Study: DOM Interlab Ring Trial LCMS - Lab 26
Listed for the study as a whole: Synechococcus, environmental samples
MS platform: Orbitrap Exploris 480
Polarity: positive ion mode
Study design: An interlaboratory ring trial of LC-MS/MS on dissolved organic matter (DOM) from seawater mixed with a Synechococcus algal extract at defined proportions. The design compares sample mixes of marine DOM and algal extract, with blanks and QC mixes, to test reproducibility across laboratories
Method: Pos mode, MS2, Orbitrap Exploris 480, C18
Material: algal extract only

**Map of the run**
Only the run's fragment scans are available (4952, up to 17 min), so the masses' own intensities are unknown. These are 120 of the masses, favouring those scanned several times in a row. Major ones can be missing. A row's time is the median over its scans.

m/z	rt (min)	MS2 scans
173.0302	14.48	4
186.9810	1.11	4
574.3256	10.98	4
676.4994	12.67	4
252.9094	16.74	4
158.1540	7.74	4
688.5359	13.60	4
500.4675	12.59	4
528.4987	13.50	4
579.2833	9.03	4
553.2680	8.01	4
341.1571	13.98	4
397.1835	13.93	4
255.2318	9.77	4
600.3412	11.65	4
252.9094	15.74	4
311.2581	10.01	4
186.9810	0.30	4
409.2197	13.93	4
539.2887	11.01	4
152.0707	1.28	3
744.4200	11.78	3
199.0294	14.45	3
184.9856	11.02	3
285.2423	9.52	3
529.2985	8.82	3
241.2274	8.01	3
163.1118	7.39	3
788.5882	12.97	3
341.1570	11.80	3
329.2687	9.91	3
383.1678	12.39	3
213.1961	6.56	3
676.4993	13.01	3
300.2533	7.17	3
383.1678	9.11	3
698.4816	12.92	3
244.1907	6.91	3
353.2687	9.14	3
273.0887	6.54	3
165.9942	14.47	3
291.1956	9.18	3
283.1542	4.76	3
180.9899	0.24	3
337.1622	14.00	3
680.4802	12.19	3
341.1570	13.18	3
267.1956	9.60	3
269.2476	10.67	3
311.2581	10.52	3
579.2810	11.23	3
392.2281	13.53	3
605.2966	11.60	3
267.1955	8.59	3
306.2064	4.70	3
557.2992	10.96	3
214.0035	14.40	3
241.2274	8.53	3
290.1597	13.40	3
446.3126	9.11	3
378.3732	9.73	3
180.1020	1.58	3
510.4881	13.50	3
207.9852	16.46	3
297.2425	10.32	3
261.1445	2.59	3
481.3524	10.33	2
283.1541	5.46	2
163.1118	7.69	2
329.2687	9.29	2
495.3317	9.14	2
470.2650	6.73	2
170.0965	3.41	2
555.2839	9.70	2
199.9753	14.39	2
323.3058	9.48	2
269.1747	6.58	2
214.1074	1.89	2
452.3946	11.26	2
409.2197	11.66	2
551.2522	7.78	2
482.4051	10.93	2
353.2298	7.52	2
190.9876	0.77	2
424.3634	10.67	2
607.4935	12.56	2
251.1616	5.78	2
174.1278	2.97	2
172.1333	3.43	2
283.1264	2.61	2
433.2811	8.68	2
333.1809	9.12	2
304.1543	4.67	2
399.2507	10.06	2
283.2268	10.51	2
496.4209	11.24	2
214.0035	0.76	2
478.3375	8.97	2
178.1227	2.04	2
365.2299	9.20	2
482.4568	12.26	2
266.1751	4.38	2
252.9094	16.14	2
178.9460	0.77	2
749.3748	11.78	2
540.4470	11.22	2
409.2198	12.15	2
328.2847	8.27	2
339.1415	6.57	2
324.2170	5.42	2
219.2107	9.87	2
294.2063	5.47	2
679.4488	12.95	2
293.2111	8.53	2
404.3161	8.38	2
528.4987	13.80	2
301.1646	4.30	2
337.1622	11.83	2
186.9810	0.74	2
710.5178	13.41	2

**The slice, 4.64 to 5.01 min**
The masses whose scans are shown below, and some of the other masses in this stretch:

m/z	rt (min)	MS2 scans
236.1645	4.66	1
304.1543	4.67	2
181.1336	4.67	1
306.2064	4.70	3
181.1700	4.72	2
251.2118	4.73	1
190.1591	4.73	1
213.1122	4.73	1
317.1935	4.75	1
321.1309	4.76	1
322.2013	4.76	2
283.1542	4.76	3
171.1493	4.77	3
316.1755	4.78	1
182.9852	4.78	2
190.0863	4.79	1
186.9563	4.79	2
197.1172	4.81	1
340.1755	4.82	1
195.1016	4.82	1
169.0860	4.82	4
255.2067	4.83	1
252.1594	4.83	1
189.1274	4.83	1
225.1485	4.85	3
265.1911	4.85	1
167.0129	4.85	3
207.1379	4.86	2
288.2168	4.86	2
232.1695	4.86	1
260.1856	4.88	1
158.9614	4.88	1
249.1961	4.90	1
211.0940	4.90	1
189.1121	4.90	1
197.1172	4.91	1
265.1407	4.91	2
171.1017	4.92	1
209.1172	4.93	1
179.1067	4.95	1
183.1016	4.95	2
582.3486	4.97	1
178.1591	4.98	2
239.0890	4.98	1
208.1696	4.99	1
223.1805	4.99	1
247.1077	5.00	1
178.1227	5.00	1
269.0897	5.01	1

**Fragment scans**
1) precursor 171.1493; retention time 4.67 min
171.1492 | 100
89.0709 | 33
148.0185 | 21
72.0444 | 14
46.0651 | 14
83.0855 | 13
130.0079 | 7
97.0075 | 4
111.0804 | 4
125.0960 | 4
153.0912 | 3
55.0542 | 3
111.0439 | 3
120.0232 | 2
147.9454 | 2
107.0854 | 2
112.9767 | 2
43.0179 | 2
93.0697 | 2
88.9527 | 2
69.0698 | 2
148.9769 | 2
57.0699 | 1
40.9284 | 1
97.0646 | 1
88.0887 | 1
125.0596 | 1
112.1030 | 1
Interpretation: Likely formula C9H18N2O ([M+H]+, ion C9H19N2O+).
Ranked candidates for C9H18N2O [M+H]+:
- 3-Cyclohexyl-1,1-dimethylurea, CN(C)C(=O)NC1CCCCC1 44%
- other 56%
Peak formulas, by exact mass:
- 43.0179 C2H3O+
- 46.0651 C2H8N+
- 55.0542 C4H7+
- 57.0699 C4H9+
- 69.0698 C5H9+
- 72.0444 C3H6NO+
- 83.0855 C6H11+
- 89.0709 C3H9N2O+
- 93.0697 C7H9+
- 97.0646 C6H9O+
- 107.0854 C8H11+
- 111.0804 C7H11O+
- 125.0960 C8H13O+
- 171.1492 precursor

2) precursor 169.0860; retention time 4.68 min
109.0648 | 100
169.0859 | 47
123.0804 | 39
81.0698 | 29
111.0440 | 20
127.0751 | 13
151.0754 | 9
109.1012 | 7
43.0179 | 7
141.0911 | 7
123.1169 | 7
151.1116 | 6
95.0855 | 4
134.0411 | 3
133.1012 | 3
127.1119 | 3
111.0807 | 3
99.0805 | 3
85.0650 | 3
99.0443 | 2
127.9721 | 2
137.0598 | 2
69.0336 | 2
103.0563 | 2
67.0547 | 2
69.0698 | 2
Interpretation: Likely formula C9H12O3 ([M+H]+, ion C9H13O3+).
Ranked candidates for C9H12O3 [M+H]+:
- 3-methyl-2-(3-oxobutyl)-2H-furan-5-one, CC(=O)CCC1OC(=O)C=C1C 27%
- 3,5-dimethyl-5-(2-oxopropyl)furan-2-one, CC(=O)CC1(C)C=C(C)C(=O)O1 14%
- CC(=O)CCC1=C(C)COC1=O (in silico) 5%
- other 54%
Peak formulas, by exact mass:
- 43.0179 C2H3O+
- 81.0698 C6H9+
- 95.0855 C7H11+
- 109.0648 C7H9O+
- 111.0440 C6H7O2+
- 123.0804 C8H11O+
- 127.0751 C7H11O2+
- 141.0911 C8H13O2+
- 151.0754 C9H11O2+
- 169.0859 precursor

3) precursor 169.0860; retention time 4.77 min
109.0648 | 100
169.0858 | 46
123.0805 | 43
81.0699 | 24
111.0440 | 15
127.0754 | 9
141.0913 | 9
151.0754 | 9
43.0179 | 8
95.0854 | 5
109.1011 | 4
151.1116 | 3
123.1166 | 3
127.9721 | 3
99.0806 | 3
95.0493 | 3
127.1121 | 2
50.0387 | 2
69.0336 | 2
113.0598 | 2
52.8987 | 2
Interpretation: Likely formula C9H12O3 ([M+H]+, ion C9H13O3+).
Ranked candidates for C9H12O3 [M+H]+:
- 3-methyl-2-(3-oxobutyl)-2H-furan-5-one, CC(=O)CCC1OC(=O)C=C1C 27%
- 3,5-dimethyl-5-(2-oxopropyl)furan-2-one, CC(=O)CC1(C)C=C(C)C(=O)O1 14%
- CC(=O)CCC1=C(C)COC1=O (in silico) 5%
- other 54%
Peak formulas, by exact mass:
- 43.0179 C2H3O+
- 81.0699 C6H9+
- 95.0854 C7H11+
- 109.0648 C7H9O+
- 111.0440 C6H7O2+
- 123.0805 C8H11O+
- 127.0754 C7H11O2+
- 141.0913 C8H13O2+
- 151.0754 C9H11O2+
- 169.0858 precursor

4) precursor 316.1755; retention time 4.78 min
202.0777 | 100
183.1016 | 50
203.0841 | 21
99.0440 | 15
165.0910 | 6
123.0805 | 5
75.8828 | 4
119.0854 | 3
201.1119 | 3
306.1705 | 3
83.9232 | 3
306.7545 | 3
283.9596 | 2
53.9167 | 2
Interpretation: The ion is C15H26NO6+. This ion alone may not settle the call. Much of the strong signal is not assigned to this ion.

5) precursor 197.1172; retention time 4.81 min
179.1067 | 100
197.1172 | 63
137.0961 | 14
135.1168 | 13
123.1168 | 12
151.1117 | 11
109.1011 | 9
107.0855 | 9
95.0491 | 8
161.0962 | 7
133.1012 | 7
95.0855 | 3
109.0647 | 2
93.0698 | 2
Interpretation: [M+H]+ of Loliolide (C11H16O3); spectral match. CC1(C)CC(O)CC2(C)OC(=O)C=C12. Compound class: Benzofurans.
Peak formulas, by exact mass:
- 93.0698 C7H9+
- 95.0491 C6H7O+
- 95.0855 C7H11+
- 107.0855 C8H11+
- 109.0647 C7H9O+
- 109.1011 C8H13+
- 123.1168 C9H15+
- 133.1012 C10H13+
- 135.1168 C10H15+
- 137.0961 C9H13O+
- 151.1117 C10H15O+
- 161.0962 C11H13O+
- 179.1067 C11H15O2+
- 197.1172 precursor

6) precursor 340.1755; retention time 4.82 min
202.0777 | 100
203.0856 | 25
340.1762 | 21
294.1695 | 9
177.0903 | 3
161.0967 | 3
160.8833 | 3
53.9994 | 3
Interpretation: The ion is C17H26NO6+. This scan alone may not settle the call. Much of the strong signal is not assigned to this ion.

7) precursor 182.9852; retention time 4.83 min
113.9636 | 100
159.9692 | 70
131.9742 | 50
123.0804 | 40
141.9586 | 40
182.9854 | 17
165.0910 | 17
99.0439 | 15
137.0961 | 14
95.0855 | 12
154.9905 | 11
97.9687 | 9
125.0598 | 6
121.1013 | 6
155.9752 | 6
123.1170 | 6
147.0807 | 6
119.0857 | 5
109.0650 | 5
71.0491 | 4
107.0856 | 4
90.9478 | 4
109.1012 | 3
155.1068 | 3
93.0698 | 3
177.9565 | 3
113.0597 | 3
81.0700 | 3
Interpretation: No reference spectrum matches. No confident formula. Mass differences fit CO to 154.9905.

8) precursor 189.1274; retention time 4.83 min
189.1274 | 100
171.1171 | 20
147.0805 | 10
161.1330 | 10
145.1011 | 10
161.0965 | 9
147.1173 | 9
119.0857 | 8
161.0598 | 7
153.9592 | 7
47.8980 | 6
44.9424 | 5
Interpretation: Likely formula C13H16O ([M+H]+, ion C13H17O+).
Ranked candidates for C13H16O [M+H]+:
- 2,6-dimethyltricyclo[6.3.0.03,6]undeca-1,9-dien-4-one, CC1=C2CC=CC2CC2(C)CC(=O)C12 34%
- 7,7-dimethyltricyclo[6.2.1.01,6]undeca-3,5-dien-2-one, CC1(C)C2=CC=CC(=O)C23CCC1C3 21%
- 4-(5,5-dimethylcyclohepta-1,3,6-trien-1-yl)but-3-en-2-one, CC(=O)C=CC1=CC=CC(C)(C)C=C1 6%
- other 39%
Peak formulas, by exact mass:
- 119.0857 C9H11+
- 145.1011 C11H13+
- 147.0805 C10H11O+
- 147.1173 C11H15+
- 161.0965 C11H13O+
- 161.1330 C12H17+
- 171.1171 C13H15+
- 189.1274 precursor

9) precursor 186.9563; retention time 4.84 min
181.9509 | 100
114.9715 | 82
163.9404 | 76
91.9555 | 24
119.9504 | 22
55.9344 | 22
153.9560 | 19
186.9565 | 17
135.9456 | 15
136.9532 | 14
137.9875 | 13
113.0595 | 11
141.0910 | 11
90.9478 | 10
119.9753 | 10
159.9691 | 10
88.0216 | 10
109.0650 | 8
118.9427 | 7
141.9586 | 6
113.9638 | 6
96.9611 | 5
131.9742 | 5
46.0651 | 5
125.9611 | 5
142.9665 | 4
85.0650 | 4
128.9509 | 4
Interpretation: Reads as inorganic or metal-containing ion.

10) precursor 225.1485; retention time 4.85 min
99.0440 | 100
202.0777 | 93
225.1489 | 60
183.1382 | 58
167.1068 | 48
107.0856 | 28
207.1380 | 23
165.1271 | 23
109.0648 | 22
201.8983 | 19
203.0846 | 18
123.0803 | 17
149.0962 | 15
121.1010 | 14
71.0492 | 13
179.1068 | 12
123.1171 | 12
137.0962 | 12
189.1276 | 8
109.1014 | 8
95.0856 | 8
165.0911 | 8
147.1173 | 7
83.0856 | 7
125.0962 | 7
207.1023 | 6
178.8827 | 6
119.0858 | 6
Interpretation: Likely formula C13H20O3 ([M+H]+, ion C13H21O3+).
Peak formulas, by exact mass:
- 71.0492 C4H7O+
- 83.0856 C6H11+
- 95.0856 C7H11+
- 99.0440 C5H7O2+
- 107.0856 C8H11+
- 109.0648 C7H9O+
- 109.1014 C8H13+
- 119.0858 C9H11+
- 121.1010 C9H13+
- 123.0803 C8H11O+
- 123.1171 C9H15+
- 125.0962 C8H13O+
- 137.0962 C9H13O+
- 147.1173 C11H15+
- 149.0962 C10H13O+
- 165.0911 C10H13O2+
- 165.1271 C11H17O+
- 167.1068 C10H15O2+
- 179.1068 C11H15O2+
- 183.1382 C11H19O2+
- 189.1276 C13H17O+
- 207.1380 C13H19O2+
- 225.1489 precursor

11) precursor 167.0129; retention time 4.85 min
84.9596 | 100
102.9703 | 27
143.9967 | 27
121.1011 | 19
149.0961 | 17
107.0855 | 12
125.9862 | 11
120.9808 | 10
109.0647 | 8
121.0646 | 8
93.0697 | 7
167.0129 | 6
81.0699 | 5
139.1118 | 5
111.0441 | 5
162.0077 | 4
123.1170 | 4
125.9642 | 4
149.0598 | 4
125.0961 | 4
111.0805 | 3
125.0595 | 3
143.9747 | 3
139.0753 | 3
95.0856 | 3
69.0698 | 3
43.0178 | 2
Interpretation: Reads as inorganic or metal-containing ion. This scan alone may not settle the call.

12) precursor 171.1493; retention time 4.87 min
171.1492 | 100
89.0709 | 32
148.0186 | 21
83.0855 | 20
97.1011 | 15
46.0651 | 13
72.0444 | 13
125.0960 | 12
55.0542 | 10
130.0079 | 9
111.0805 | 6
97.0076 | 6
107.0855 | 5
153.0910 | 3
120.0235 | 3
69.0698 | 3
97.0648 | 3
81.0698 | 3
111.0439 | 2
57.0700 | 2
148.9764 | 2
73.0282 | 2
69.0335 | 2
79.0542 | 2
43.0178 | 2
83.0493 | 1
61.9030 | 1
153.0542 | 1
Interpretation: Likely formula C9H18N2O ([M+H]+, ion C9H19N2O+).
Ranked candidates for C9H18N2O [M+H]+:
- 3-Cyclohexyl-1,1-dimethylurea, CN(C)C(=O)NC1CCCCC1 27%
- other 73%
Peak formulas, by exact mass:
- 43.0178 C2H3O+
- 46.0651 C2H8N+
- 55.0542 C4H7+
- 57.0700 C4H9+
- 69.0335 C4H5O+
- 69.0698 C5H9+
- 72.0444 C3H6NO+
- 79.0542 C6H7+
- 81.0698 C6H9+
- 83.0493 C5H7O+
- 83.0855 C6H11+
- 89.0709 C3H9N2O+
- 97.0648 C6H9O+
- 97.1011 C7H13+
- 107.0855 C8H11+
- 111.0805 C7H11O+
- 125.0960 C8H13O+
- 171.1492 precursor

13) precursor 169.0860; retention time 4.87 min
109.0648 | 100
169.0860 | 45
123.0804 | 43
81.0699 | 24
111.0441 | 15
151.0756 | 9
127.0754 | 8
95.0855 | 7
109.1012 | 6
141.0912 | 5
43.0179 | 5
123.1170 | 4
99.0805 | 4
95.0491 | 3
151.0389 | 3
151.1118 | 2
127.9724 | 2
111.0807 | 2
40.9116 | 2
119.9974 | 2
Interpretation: Likely formula C9H12O3 ([M+H]+, ion C9H13O3+).
Ranked candidates for C9H12O3 [M+H]+:
- 3-methyl-2-(3-oxobutyl)-2H-furan-5-one, CC(=O)CCC1OC(=O)C=C1C 27%
- 3,5-dimethyl-5-(2-oxopropyl)furan-2-one, CC(=O)CC1(C)C=C(C)C(=O)O1 14%
- CC(=O)CCC1=C(C)COC1=O (in silico) 5%
- other 54%
Peak formulas, by exact mass:
- 43.0179 C2H3O+
- 81.0699 C6H9+
- 95.0855 C7H11+
- 109.0648 C7H9O+
- 111.0441 C6H7O2+
- 123.0804 C8H11O+
- 127.0754 C7H11O2+
- 141.0912 C8H13O2+
- 151.0756 C9H11O2+
- 169.0860 precursor

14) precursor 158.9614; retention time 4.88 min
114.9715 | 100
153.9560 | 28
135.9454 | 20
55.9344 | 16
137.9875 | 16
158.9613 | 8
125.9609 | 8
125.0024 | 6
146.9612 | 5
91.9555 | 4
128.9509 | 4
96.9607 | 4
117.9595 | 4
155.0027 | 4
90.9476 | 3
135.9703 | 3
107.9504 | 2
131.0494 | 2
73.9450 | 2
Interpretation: Reads as salt cluster ion.

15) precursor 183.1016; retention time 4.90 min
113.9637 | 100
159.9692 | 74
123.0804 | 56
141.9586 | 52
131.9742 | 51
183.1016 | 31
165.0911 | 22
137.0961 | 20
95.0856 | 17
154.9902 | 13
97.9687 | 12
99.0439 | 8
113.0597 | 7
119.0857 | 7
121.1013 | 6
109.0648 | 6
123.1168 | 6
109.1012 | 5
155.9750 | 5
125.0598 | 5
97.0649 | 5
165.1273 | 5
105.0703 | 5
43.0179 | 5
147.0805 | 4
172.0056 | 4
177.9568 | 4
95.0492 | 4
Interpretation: The ion is C10H15O3+. This scan alone may not settle the call. Much of the strong signal is not assigned to this ion.

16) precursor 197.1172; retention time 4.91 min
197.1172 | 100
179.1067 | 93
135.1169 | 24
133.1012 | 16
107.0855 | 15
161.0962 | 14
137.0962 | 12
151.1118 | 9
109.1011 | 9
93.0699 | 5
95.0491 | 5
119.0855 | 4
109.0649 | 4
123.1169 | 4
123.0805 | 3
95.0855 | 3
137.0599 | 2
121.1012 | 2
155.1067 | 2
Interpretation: [M+H]+ of Loliolide (C11H16O3); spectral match. CC1(C)CC(O)CC2(C)OC(=O)C=C12. Class: Benzofurans.
Peak formulas, by exact mass:
- 93.0699 C7H9+
- 95.0491 C6H7O+
- 95.0855 C7H11+
- 107.0855 C8H11+
- 109.0649 C7H9O+
- 109.1011 C8H13+
- 119.0855 C9H11+
- 123.0805 C8H11O+
- 123.1169 C9H15+
- 133.1012 C10H13+
- 135.1169 C10H15+
- 137.0599 C8H9O2+
- 137.0962 C9H13O+
- 151.1118 C10H15O+
- 161.0962 C11H13O+
- 179.1067 C11H15O2+
- 197.1172 precursor

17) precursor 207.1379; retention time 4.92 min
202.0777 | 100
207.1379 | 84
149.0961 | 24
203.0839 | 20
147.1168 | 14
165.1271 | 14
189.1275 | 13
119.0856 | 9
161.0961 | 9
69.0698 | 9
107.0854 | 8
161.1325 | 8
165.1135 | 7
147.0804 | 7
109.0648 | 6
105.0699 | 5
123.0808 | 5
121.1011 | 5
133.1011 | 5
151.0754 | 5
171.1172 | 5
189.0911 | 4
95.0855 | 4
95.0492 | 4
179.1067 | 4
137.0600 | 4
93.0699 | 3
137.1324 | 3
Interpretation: Likely formula C13H18O2 ([M+H]+, ion C13H19O2+).

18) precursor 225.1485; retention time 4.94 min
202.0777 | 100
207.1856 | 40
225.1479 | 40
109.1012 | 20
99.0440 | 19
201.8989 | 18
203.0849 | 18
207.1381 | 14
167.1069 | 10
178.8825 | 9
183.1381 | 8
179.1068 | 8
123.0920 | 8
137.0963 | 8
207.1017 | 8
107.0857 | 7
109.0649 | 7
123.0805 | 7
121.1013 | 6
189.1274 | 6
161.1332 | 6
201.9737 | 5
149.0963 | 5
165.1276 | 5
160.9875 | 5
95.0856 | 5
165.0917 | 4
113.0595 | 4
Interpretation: Likely formula C13H20O3 ([M+H]+, ion C13H21O3+). Much of the strong signal is not assigned to this ion.

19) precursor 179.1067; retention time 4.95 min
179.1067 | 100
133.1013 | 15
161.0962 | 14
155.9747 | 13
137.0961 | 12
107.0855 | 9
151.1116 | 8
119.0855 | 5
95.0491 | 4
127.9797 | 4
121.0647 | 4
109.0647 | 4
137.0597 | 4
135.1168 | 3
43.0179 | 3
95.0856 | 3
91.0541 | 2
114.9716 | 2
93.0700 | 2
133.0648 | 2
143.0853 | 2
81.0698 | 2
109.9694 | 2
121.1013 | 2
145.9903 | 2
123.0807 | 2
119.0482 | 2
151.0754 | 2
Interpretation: The ion is C11H15O2+.
Peak formulas, by exact mass:
- 43.0179 C2H3O+
- 81.0698 C6H9+
- 91.0541 C7H7+
- 93.0700 C7H9+
- 95.0491 C6H7O+
- 95.0856 C7H11+
- 107.0855 C8H11+
- 109.0647 C7H9O+
- 119.0482 C8H7O+
- 119.0855 C9H11+
- 121.0647 C8H9O+
- 121.1013 C9H13+
- 123.0807 C8H11O+
- 133.0648 C9H9O+
- 133.1013 C10H13+
- 135.1168 C10H15+
- 137.0597 C8H9O2+
- 137.0961 C9H13O+
- 143.0853 C11H11+
- 151.0754 C9H11O2+
- 151.1116 C10H15O+
- 161.0962 C11H13O+
- 179.1067 precursor

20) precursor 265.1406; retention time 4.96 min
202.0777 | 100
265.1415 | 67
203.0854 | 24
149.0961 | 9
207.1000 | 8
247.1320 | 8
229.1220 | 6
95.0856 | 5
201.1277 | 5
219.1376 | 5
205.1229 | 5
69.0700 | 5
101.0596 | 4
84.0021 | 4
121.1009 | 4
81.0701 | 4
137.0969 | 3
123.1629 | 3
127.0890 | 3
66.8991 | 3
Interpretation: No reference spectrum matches. No confident formula. By mass alone: 95.0856 C7H11+.

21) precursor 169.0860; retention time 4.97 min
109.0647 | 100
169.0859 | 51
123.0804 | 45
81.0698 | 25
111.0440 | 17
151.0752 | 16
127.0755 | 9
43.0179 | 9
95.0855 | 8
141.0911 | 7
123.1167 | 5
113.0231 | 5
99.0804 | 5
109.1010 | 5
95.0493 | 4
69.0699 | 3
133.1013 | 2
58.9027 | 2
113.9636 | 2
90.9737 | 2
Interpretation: Likely formula C9H12O3 ([M+H]+, ion C9H13O3+).
Ranked candidates for C9H12O3 [M+H]+:
- 3-methyl-2-(3-oxobutyl)-2H-furan-5-one, CC(=O)CCC1OC(=O)C=C1C 27%
- 3,5-dimethyl-5-(2-oxopropyl)furan-2-one, CC(=O)CC1(C)C=C(C)C(=O)O1 14%
- CC(=O)CCC1=C(C)COC1=O (in silico) 5%
- other 54%
Peak formulas, by exact mass:
- 43.0179 C2H3O+
- 81.0698 C6H9+
- 95.0855 C7H11+
- 99.0804 C6H11O+
- 109.0647 C7H9O+
- 111.0440 C6H7O2+
- 113.0231 C5H5O3+
- 123.0804 C8H11O+
- 127.0755 C7H11O2+
- 141.0911 C8H13O2+
- 151.0752 C9H11O2+
- 169.0859 precursor

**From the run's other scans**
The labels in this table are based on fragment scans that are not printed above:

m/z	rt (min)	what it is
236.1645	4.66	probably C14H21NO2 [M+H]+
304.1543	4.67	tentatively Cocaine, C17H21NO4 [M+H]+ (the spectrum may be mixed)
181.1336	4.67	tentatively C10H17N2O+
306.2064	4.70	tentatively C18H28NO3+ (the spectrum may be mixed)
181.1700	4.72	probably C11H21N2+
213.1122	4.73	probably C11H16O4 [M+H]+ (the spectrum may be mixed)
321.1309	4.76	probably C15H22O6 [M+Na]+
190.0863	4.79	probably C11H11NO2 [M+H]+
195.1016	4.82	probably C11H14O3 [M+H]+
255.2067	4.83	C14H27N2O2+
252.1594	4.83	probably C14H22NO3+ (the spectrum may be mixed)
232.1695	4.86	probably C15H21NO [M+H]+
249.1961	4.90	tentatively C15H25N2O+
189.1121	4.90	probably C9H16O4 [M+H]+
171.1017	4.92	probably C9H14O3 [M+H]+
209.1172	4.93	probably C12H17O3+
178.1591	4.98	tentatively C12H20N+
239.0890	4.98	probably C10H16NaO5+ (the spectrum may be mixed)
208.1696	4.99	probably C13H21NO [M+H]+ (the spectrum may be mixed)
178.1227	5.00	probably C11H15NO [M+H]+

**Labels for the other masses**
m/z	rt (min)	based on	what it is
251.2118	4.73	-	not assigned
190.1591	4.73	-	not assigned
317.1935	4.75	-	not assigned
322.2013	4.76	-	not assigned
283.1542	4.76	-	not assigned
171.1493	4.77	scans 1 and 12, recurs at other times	probably C9H18N2O [M+H]+ (perhaps background, or a peak's tail)
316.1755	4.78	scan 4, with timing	probably [M+NH4]+ of the molecule that gives 321.1309 (C15H22O6)
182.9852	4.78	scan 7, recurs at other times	not assigned (perhaps background, or a peak's tail)
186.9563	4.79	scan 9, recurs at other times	probably an inorganic or metal-containing ion (perhaps background, or a peak's tail)
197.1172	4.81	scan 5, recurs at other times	putatively Loliolide, C11H16O3 [M+H]+ (perhaps background, or a peak's tail)
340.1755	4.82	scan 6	probably C17H26NO6+ (the spectrum may be mixed)
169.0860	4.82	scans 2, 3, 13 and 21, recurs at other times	probably C9H12O3 [M+H]+ (perhaps background, or a peak's tail)
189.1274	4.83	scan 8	probably C13H16O [M+H]+
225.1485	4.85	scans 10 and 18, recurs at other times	probably C13H20O3 [M+H]+ (perhaps background, or a peak's tail)
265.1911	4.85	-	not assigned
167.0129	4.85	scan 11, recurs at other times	probably an inorganic or metal-containing ion (perhaps background, or a peak's tail)
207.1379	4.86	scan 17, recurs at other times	probably C13H18O2 [M+H]+ (perhaps background, or a peak's tail)
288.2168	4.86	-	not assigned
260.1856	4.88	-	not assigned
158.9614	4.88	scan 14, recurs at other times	probably a salt cluster ion (perhaps background, or a peak's tail)
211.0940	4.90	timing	probably [M+Na]+ of the molecule that gives 189.1121 (C9H16O4)
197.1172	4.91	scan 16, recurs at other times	putatively Loliolide, C11H16O3 [M+H]+ (perhaps background, or a peak's tail)
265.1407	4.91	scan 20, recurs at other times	not assigned (perhaps background, or a peak's tail)
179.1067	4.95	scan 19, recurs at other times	C11H15O2+ (perhaps background, or a peak's tail)
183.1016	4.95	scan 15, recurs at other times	probably C10H15O3+ (the spectrum may be mixed) (perhaps background, or a peak's tail)
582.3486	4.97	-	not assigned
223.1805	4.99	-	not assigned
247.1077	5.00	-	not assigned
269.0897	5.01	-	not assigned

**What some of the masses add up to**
- At 4.76 min, 2 masses probably come from one molecule, C15H22O6: 321.1309 [M+Na]+ and 316.1755 [M+NH4]+.
- At 4.90 min, 2 masses probably come from one molecule, C9H16O4: 189.1121 [M+H]+ and 211.0940 [M+Na]+.